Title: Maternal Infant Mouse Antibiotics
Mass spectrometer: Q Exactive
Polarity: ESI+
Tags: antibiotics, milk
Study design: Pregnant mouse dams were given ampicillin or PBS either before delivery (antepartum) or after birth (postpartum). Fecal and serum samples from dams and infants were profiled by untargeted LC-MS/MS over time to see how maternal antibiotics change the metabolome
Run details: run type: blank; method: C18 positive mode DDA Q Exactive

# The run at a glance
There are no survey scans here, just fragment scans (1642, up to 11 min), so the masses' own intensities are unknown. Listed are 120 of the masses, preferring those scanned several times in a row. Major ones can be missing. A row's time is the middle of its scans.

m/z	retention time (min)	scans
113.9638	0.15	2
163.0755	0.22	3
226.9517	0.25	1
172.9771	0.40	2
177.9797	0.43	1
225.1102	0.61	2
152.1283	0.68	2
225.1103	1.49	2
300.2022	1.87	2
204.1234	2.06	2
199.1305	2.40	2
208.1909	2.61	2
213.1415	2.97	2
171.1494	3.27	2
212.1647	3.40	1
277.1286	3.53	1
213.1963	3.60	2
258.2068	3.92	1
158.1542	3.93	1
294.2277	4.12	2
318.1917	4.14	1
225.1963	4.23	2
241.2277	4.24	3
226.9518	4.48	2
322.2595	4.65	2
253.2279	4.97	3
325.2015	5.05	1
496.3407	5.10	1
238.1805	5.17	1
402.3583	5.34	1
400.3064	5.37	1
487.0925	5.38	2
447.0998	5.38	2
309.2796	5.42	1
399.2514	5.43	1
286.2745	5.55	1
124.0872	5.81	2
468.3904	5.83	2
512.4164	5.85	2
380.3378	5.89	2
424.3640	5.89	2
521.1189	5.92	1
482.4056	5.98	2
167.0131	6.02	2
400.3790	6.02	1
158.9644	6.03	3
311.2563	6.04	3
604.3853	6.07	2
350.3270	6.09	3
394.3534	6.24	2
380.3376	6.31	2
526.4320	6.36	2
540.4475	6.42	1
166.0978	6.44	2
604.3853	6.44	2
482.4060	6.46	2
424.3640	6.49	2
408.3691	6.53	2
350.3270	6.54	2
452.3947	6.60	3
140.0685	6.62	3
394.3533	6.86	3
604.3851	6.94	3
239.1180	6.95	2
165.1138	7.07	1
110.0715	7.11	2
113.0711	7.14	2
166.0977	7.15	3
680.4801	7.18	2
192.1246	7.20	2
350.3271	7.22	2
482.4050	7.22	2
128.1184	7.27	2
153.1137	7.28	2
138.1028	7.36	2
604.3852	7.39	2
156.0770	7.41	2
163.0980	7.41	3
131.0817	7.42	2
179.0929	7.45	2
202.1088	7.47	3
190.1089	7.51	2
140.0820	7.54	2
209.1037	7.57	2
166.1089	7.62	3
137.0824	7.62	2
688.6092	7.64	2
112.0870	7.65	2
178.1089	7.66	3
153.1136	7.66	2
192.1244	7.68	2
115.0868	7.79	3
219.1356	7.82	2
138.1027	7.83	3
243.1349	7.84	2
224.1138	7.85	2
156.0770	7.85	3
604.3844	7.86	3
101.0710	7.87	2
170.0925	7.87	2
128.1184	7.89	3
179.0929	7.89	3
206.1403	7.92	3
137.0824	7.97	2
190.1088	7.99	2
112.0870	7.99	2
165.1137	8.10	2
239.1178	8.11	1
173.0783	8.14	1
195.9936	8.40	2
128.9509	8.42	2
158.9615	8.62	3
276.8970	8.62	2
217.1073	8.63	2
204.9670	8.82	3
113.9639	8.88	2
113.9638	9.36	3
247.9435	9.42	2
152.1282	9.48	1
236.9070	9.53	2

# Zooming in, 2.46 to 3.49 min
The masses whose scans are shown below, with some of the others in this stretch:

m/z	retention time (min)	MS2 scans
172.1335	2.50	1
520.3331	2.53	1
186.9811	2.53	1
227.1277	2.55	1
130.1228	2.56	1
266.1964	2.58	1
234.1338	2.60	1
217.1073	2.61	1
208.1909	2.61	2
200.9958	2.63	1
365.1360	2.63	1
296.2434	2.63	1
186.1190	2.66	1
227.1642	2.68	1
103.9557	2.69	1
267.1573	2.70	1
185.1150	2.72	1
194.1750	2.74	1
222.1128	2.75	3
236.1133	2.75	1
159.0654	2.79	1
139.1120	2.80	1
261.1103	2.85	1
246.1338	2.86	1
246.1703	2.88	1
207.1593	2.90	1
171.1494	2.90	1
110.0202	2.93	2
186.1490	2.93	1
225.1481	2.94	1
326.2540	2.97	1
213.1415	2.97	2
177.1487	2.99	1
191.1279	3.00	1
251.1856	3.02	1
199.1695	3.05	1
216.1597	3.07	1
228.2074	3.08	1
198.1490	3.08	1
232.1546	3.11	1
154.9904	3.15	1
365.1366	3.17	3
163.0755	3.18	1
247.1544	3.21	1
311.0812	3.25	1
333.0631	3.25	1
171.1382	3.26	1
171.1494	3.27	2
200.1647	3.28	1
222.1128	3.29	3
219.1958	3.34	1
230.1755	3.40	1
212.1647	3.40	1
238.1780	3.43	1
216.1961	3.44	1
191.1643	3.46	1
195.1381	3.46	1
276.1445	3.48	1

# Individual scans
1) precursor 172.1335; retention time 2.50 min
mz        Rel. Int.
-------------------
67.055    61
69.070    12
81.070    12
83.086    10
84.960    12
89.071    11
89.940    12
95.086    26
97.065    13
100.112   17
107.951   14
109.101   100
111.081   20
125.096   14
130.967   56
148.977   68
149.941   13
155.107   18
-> C9H18NO2+; most likely C9H14O2 as [M+NH4]+. No structure assigned. (p = 0.92).
Assigned peaks: 155.107 C9H15O2+; 125.096 C8H13O+; 111.081 C7H11O+; 109.101 C8H13+; 97.065 C6H9O+; 95.086 C7H11+; 83.086 C6H11+; 81.070 C6H9+; 69.070 C5H9+; 67.055 C5H7+

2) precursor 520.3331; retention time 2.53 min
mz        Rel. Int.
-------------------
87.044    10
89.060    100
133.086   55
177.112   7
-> Level 3: C22H46O12 | [M+NH4]+ | undecaethylene glycol or isomer | OCCOCCOCCOCCOCCOCCOCCOCCOCCOCCOCCO. (Organic oxygen compounds > Organooxygen compounds).
Assigned peaks: 177.112 C8H17O4+; 133.086 C6H13O3+; 89.060 C4H9O2+; 87.044 C4H7O2+

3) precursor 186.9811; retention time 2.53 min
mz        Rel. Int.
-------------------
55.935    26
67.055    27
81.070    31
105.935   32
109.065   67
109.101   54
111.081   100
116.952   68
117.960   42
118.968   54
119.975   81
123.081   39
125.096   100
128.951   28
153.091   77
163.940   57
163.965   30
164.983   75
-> Reads as inorganic or metal-containing ion. A better scan would help confirm this. (p = 0.78)

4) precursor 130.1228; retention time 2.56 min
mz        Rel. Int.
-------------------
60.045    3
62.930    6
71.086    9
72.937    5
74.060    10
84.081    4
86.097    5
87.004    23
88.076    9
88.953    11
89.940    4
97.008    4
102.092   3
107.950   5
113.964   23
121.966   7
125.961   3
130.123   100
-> Ion formula C7H16NO+; adduct and structure open. A better scan would help confirm this.

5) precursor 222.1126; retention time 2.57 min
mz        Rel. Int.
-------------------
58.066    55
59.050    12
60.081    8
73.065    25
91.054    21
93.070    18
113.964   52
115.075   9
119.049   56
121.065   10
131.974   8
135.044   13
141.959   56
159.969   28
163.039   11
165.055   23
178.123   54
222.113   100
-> Ion formula C12H16NO3+; adduct and structure open. (p = 1.00).
Assigned peaks: 222.113 C12H16NO3+ (precursor); 178.123 C11H16NO+; 165.055 C9H9O3+; 163.039 C9H7O3+; 135.044 C8H7O2+; 121.065 C8H9O+; 119.049 C8H7O+; 115.075 C6H11O2+; 93.070 C7H9+; 91.054 C7H7+; 73.065 C4H9O+; 60.081 C3H10N+; 59.050 C3H7O+; 58.066 C3H8N+

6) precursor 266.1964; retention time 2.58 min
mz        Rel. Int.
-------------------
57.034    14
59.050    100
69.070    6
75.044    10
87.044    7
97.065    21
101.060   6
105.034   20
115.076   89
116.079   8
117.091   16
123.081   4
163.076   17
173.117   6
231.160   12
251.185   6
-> C12H28NO5+; most likely C12H24O5 as [M+NH4]+. No structure assigned. (p = 0.97).
Assigned peaks: 231.160 C12H23O4+; 173.117 C9H17O3+; 123.081 C8H11O+; 117.091 C6H13O2+; 115.076 C6H11O2+; 105.034 C7H5O+; 101.060 C5H9O2+; 97.065 C6H9O+; 87.044 C4H7O2+; 75.044 C3H7O2+; 69.070 C5H9+; 59.050 C3H7O+; 57.034 C3H5O+

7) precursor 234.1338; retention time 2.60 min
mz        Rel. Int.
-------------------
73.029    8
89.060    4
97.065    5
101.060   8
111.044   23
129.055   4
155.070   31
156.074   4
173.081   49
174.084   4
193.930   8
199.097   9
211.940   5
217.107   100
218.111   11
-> Ion formula C10H20NO5+; adduct and structure open. (p = 1.00).
Assigned peaks: 217.107 C10H17O5+; 199.097 C10H15O4+; 173.081 C8H13O4+; 155.070 C8H11O3+; 129.055 C6H9O3+; 111.044 C6H7O2+; 101.060 C5H9O2+; 97.065 C6H9O+; 89.060 C4H9O2+; 73.029 C3H5O2+

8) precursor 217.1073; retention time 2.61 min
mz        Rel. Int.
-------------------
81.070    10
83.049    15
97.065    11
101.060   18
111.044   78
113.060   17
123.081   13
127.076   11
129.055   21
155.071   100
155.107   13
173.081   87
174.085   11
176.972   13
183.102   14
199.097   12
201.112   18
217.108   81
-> Ion formula C10H17O5+; adduct and structure open. (p = 0.99).
Assigned peaks: 217.108 C10H17O5+ (precursor); 199.097 C10H15O4+; 173.081 C8H13O4+; 155.107 C9H15O2+; 155.071 C8H11O3+; 129.055 C6H9O3+; 127.076 C7H11O2+; 123.081 C8H11O+; 113.060 C6H9O2+; 111.044 C6H7O2+; 101.060 C5H9O2+; 97.065 C6H9O+; 83.049 C5H7O+; 81.070 C6H9+

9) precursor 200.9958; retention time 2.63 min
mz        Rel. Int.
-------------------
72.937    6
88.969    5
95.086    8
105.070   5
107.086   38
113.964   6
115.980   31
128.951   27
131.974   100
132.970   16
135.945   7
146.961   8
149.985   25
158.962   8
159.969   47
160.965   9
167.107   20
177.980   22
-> Reads as inorganic or metal-containing ion. (p = 0.80)

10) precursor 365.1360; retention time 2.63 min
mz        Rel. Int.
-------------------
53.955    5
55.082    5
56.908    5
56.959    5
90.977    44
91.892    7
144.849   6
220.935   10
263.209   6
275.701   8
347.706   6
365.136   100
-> Ion formula C20H22NaO5+; adduct and structure open. Another ion of the same compound would help confirm this.

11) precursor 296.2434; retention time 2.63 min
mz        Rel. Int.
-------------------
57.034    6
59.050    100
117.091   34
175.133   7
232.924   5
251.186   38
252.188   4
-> C14H34NO5+; most likely C14H30O5 as [M+NH4]+. No structure assigned. (p = 0.70).
Assigned peaks: 251.186 C12H27O5+; 117.091 C6H13O2+; 59.050 C3H7O+; 57.034 C3H5O+
Chance of each structure for C14H30O5 [M+NH4]+: CCOCC(C)OCC(C)OCC(C)OCC(C)O: 27%; 2-[2-[2-(2-ethoxypropoxy)propoxy]propoxy]propan-1-ol, CCOC(C)COC(C)COC(C)COC(C)CO: 8%; CCOCCCOCCCOCCCOCCCO (in silico): 3%; none of these: 62%

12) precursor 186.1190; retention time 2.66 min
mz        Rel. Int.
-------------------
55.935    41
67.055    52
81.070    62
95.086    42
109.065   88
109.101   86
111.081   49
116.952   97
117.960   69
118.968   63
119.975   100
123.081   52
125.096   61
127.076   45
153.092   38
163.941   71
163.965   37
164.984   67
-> Small ions: 109.101 C8H13+. Formula: undetermined. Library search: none.

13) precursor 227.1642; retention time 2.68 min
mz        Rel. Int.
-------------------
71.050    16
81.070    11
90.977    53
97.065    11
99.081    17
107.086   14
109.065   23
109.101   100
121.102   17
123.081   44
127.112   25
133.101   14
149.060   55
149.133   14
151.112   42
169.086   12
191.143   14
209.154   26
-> C13H23O3+; most likely C13H22O3 as [M+H]+. No structure assigned. (p = 0.94).
Assigned peaks: 209.154 C13H21O2+; 191.143 C13H19O+; 169.086 C9H13O3+; 151.112 C10H15O+; 149.133 C11H17+; 133.101 C10H13+; 127.112 C8H15O+; 123.081 C8H11O+; 121.102 C9H13+; 109.101 C8H13+; 109.065 C7H9O+; 107.086 C8H11+; 99.081 C6H11O+; 97.065 C6H9O+; 81.070 C6H9+; 71.050 C4H7O+

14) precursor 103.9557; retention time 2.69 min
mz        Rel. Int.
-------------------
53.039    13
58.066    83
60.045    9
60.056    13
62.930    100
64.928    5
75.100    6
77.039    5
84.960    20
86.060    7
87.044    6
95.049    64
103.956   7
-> Formula: undetermined. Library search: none.

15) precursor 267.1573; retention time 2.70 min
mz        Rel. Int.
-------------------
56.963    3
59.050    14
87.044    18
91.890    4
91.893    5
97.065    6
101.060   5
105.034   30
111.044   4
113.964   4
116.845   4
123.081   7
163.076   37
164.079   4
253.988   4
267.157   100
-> Small ions: 123.081 C8H11O+, 111.044 C6H7O2+, 101.060 C5H9O2+, 97.065 C6H9O+, 87.044 C4H7O2+, 59.050 C3H7O+. Ranked ion formulas (unconfirmed): C13H24NaO4+, score 0.11. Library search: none.

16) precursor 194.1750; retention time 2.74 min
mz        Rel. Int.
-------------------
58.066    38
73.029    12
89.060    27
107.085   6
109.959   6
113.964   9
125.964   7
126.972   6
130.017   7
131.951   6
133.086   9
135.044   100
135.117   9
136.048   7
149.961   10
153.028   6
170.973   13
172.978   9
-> Formula: undetermined. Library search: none.

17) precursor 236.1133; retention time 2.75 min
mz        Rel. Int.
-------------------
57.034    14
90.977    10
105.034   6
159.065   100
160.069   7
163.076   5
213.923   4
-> [M+NH4]+ of C9H14O6; a weak lead is triacetin, CC(=O)OCC(COC(C)=O)OC(C)=O or something close to it. (p = 0.53).
Assigned peaks: 159.065 C7H11O4+; 105.034 C7H5O+; 57.034 C3H5O+
Chance of each structure for C9H14O6 [M+NH4]+: triacetin, CC(=O)OCC(COC(C)=O)OC(C)=O: 38%; none of these: 62%

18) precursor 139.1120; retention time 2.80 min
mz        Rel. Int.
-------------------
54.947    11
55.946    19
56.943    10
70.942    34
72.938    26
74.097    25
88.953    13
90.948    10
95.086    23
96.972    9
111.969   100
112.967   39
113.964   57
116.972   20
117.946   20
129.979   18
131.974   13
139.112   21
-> Ion formula probably C9H15O+. Another ion of the same compound would help confirm this. Some main peaks are unassigned, so the spectrum may be mixed.

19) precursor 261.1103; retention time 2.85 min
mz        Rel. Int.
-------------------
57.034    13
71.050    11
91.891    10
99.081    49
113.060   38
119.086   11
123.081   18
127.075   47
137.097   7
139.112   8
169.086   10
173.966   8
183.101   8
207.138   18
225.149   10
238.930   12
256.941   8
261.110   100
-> C13H18NaO4+; most likely C13H18O4 as [M+Na]+. No structure assigned. Another ion of the same compound would help confirm this. (p = 0.85).
Assigned peaks: 261.110 C13H18NaO4+ (precursor); 183.101 C10H15O3+; 169.086 C9H13O3+; 139.112 C9H15O+; 137.097 C9H13O+; 127.075 C7H11O2+; 123.081 C8H11O+; 119.086 C9H11+; 113.060 C6H9O2+; 99.081 C6H11O+; 71.050 C4H7O+; 57.034 C3H5O+

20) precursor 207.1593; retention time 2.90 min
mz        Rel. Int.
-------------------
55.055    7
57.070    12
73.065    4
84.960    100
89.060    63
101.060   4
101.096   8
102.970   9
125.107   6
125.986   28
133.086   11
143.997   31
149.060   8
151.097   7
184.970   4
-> Ion formula C10H23O4+; adduct and structure open. A better scan would help confirm this. Some main peaks are unassigned, so the spectrum may be mixed.

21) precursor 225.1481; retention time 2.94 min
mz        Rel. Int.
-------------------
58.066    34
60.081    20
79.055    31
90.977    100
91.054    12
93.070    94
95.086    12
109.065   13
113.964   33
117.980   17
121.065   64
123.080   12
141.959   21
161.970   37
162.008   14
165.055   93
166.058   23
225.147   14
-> Ion formula probably C13H21O3+.

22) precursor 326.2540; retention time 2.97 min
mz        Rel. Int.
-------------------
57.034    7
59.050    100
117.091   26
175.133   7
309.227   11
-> Likely PPG (5), CC(O)COC(C)COC(C)COC(C)COC(C)CO (C15H32O6, [M+NH4]+). (p = 0.71). Class: Organooxygen compounds.
Assigned peaks: 309.227 C15H33O6+; 175.133 C9H19O3+; 117.091 C6H13O2+; 59.050 C3H7O+; 57.034 C3H5O+
Chance of each structure for C15H32O6 [M+NH4]+: PPG (5), CC(O)COC(C)COC(C)COC(C)COC(C)CO: 71%; OCCCOCCCOCCCOCCCOCCCO: 9%; CC(O)COCC(C)OC(C)COCC(C)OC(C)CO: 3%; none of these: 17%

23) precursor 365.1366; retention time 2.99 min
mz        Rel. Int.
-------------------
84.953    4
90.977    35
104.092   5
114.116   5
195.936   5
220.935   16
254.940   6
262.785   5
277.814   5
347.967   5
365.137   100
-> Ion formula C20H22NaO5+; adduct and structure open. Another ion of the same compound would help confirm this.

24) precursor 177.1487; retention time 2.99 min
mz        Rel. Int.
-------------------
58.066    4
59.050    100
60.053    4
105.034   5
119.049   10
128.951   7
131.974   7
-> Ion formula probably C9H21O3+. (p = 0.85).
Assigned peaks: 59.050 C3H7O+

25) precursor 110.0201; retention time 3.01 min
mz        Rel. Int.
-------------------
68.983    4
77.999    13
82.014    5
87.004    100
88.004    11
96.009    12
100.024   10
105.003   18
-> Reads as inorganic or metal-containing ion. A better scan would help confirm this. (p = 0.89)

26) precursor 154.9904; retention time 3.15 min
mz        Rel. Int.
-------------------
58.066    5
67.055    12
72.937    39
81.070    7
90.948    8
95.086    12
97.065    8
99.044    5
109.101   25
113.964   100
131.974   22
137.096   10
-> Probably not a sample metabolite as such: iron adduct ion, FeC4H7N2O+. (p = 0.95)

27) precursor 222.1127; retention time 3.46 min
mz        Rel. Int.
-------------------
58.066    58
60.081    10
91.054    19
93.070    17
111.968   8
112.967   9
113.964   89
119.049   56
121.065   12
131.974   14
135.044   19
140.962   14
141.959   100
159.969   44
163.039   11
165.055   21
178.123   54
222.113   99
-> Ion formula probably C12H16NO3+. (p = 0.85).
Assigned peaks: 222.113 C12H16NO3+ (precursor); 178.123 C11H16NO+; 165.055 C9H9O3+; 163.039 C9H7O3+; 135.044 C8H7O2+; 121.065 C8H9O+; 119.049 C8H7O+; 93.070 C7H9+; 91.054 C7H7+; 60.081 C3H10N+; 58.066 C3H8N+

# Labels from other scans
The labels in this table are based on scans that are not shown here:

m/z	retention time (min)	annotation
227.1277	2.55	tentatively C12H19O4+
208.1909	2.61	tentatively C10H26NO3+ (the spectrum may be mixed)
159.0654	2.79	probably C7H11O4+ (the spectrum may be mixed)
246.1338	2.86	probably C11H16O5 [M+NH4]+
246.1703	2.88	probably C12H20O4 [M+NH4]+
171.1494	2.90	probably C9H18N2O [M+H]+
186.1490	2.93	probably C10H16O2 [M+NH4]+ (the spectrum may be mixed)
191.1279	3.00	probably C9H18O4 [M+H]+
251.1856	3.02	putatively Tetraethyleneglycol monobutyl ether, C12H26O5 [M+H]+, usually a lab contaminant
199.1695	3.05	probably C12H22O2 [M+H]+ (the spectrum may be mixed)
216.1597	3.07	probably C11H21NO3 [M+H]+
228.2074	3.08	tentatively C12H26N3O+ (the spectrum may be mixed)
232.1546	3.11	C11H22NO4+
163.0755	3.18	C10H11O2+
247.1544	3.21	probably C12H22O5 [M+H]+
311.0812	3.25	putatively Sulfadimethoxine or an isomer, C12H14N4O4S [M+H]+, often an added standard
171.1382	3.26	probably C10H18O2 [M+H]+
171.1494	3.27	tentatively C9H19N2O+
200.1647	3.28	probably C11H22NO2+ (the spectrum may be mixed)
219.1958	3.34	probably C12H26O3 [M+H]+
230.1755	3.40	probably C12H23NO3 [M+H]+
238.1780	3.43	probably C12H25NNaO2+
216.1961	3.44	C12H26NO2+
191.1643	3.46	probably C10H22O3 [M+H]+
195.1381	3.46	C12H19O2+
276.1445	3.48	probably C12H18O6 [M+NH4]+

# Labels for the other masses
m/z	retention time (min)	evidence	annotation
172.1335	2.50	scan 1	probably C9H14O2 [M+NH4]+
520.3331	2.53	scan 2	tentatively undecaethylene glycol or an isomer, C22H46O12 [M+NH4]+, usually a lab contaminant
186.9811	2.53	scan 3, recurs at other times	probably an inorganic or metal-containing ion (perhaps background, or a peak's tail)
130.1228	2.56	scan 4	probably C7H16NO+
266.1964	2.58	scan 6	probably C12H24O5 [M+NH4]+
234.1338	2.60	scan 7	C10H20NO5+
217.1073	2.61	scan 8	C10H17O5+
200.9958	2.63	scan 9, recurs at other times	probably an inorganic or metal-containing ion (perhaps background, or a peak's tail)
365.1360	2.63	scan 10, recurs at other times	probably C20H22NaO5+ (perhaps background, or a peak's tail)
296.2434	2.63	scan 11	probably C14H30O5 [M+NH4]+
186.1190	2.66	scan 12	unknown
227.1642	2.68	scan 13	probably C13H22O3 [M+H]+
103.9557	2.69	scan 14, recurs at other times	unknown (perhaps background, or a peak's tail)
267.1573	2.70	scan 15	unknown
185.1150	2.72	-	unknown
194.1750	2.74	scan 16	unknown
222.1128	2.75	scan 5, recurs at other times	C12H16NO3+ (perhaps background, or a peak's tail)
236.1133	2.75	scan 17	tentatively triacetin or an isomer, C9H14O6 [M+NH4]+
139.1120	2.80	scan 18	tentatively C9H15O+ (the spectrum may be mixed)
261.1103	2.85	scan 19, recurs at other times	probably C13H18O4 [M+Na]+ (perhaps background, or a peak's tail)
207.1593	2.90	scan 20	probably C10H23O4+ (the spectrum may be mixed)
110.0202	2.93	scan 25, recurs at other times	probably an inorganic or metal-containing ion (perhaps background, or a peak's tail)
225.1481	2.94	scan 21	tentatively C13H21O3+
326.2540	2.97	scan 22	likely PPG (5), C15H32O6 [M+NH4]+, usually a lab contaminant
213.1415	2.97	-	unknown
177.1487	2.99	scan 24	tentatively C9H21O3+
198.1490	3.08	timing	probably [M+H-H2O]+ of the molecule that gives 216.1597 (C11H21NO3)
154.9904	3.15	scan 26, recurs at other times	probably an iron adduct ion (perhaps background, or a peak's tail)
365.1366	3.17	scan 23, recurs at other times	probably C20H22NaO5+ (perhaps background, or a peak's tail)
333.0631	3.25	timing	probably [M+Na]+ of the molecule that gives 311.0812 (putatively Sulfadimethoxine or an isomer), often an added standard
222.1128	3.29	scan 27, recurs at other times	tentatively C12H16NO3+ (perhaps background, or a peak's tail)
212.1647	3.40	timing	probably [M+H-H2O]+ of the molecule that gives 230.1755 (C12H23NO3)

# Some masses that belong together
- At 3.07 min, 2 masses probably come from one molecule, C11H21NO3: 216.1597 [M+H]+ and 198.1490 [M+H-H2O]+.
- At 3.25 min, 2 masses probably come from one molecule, putatively Sulfadimethoxine or an isomer (C12H14N4O4S), often an added standard: 311.0812 [M+H]+ and 333.0631 [M+Na]+.
- At 3.40 min, 2 masses probably come from one molecule, C12H23NO3: 230.1755 [M+H]+ and 212.1647 [M+H-H2O]+.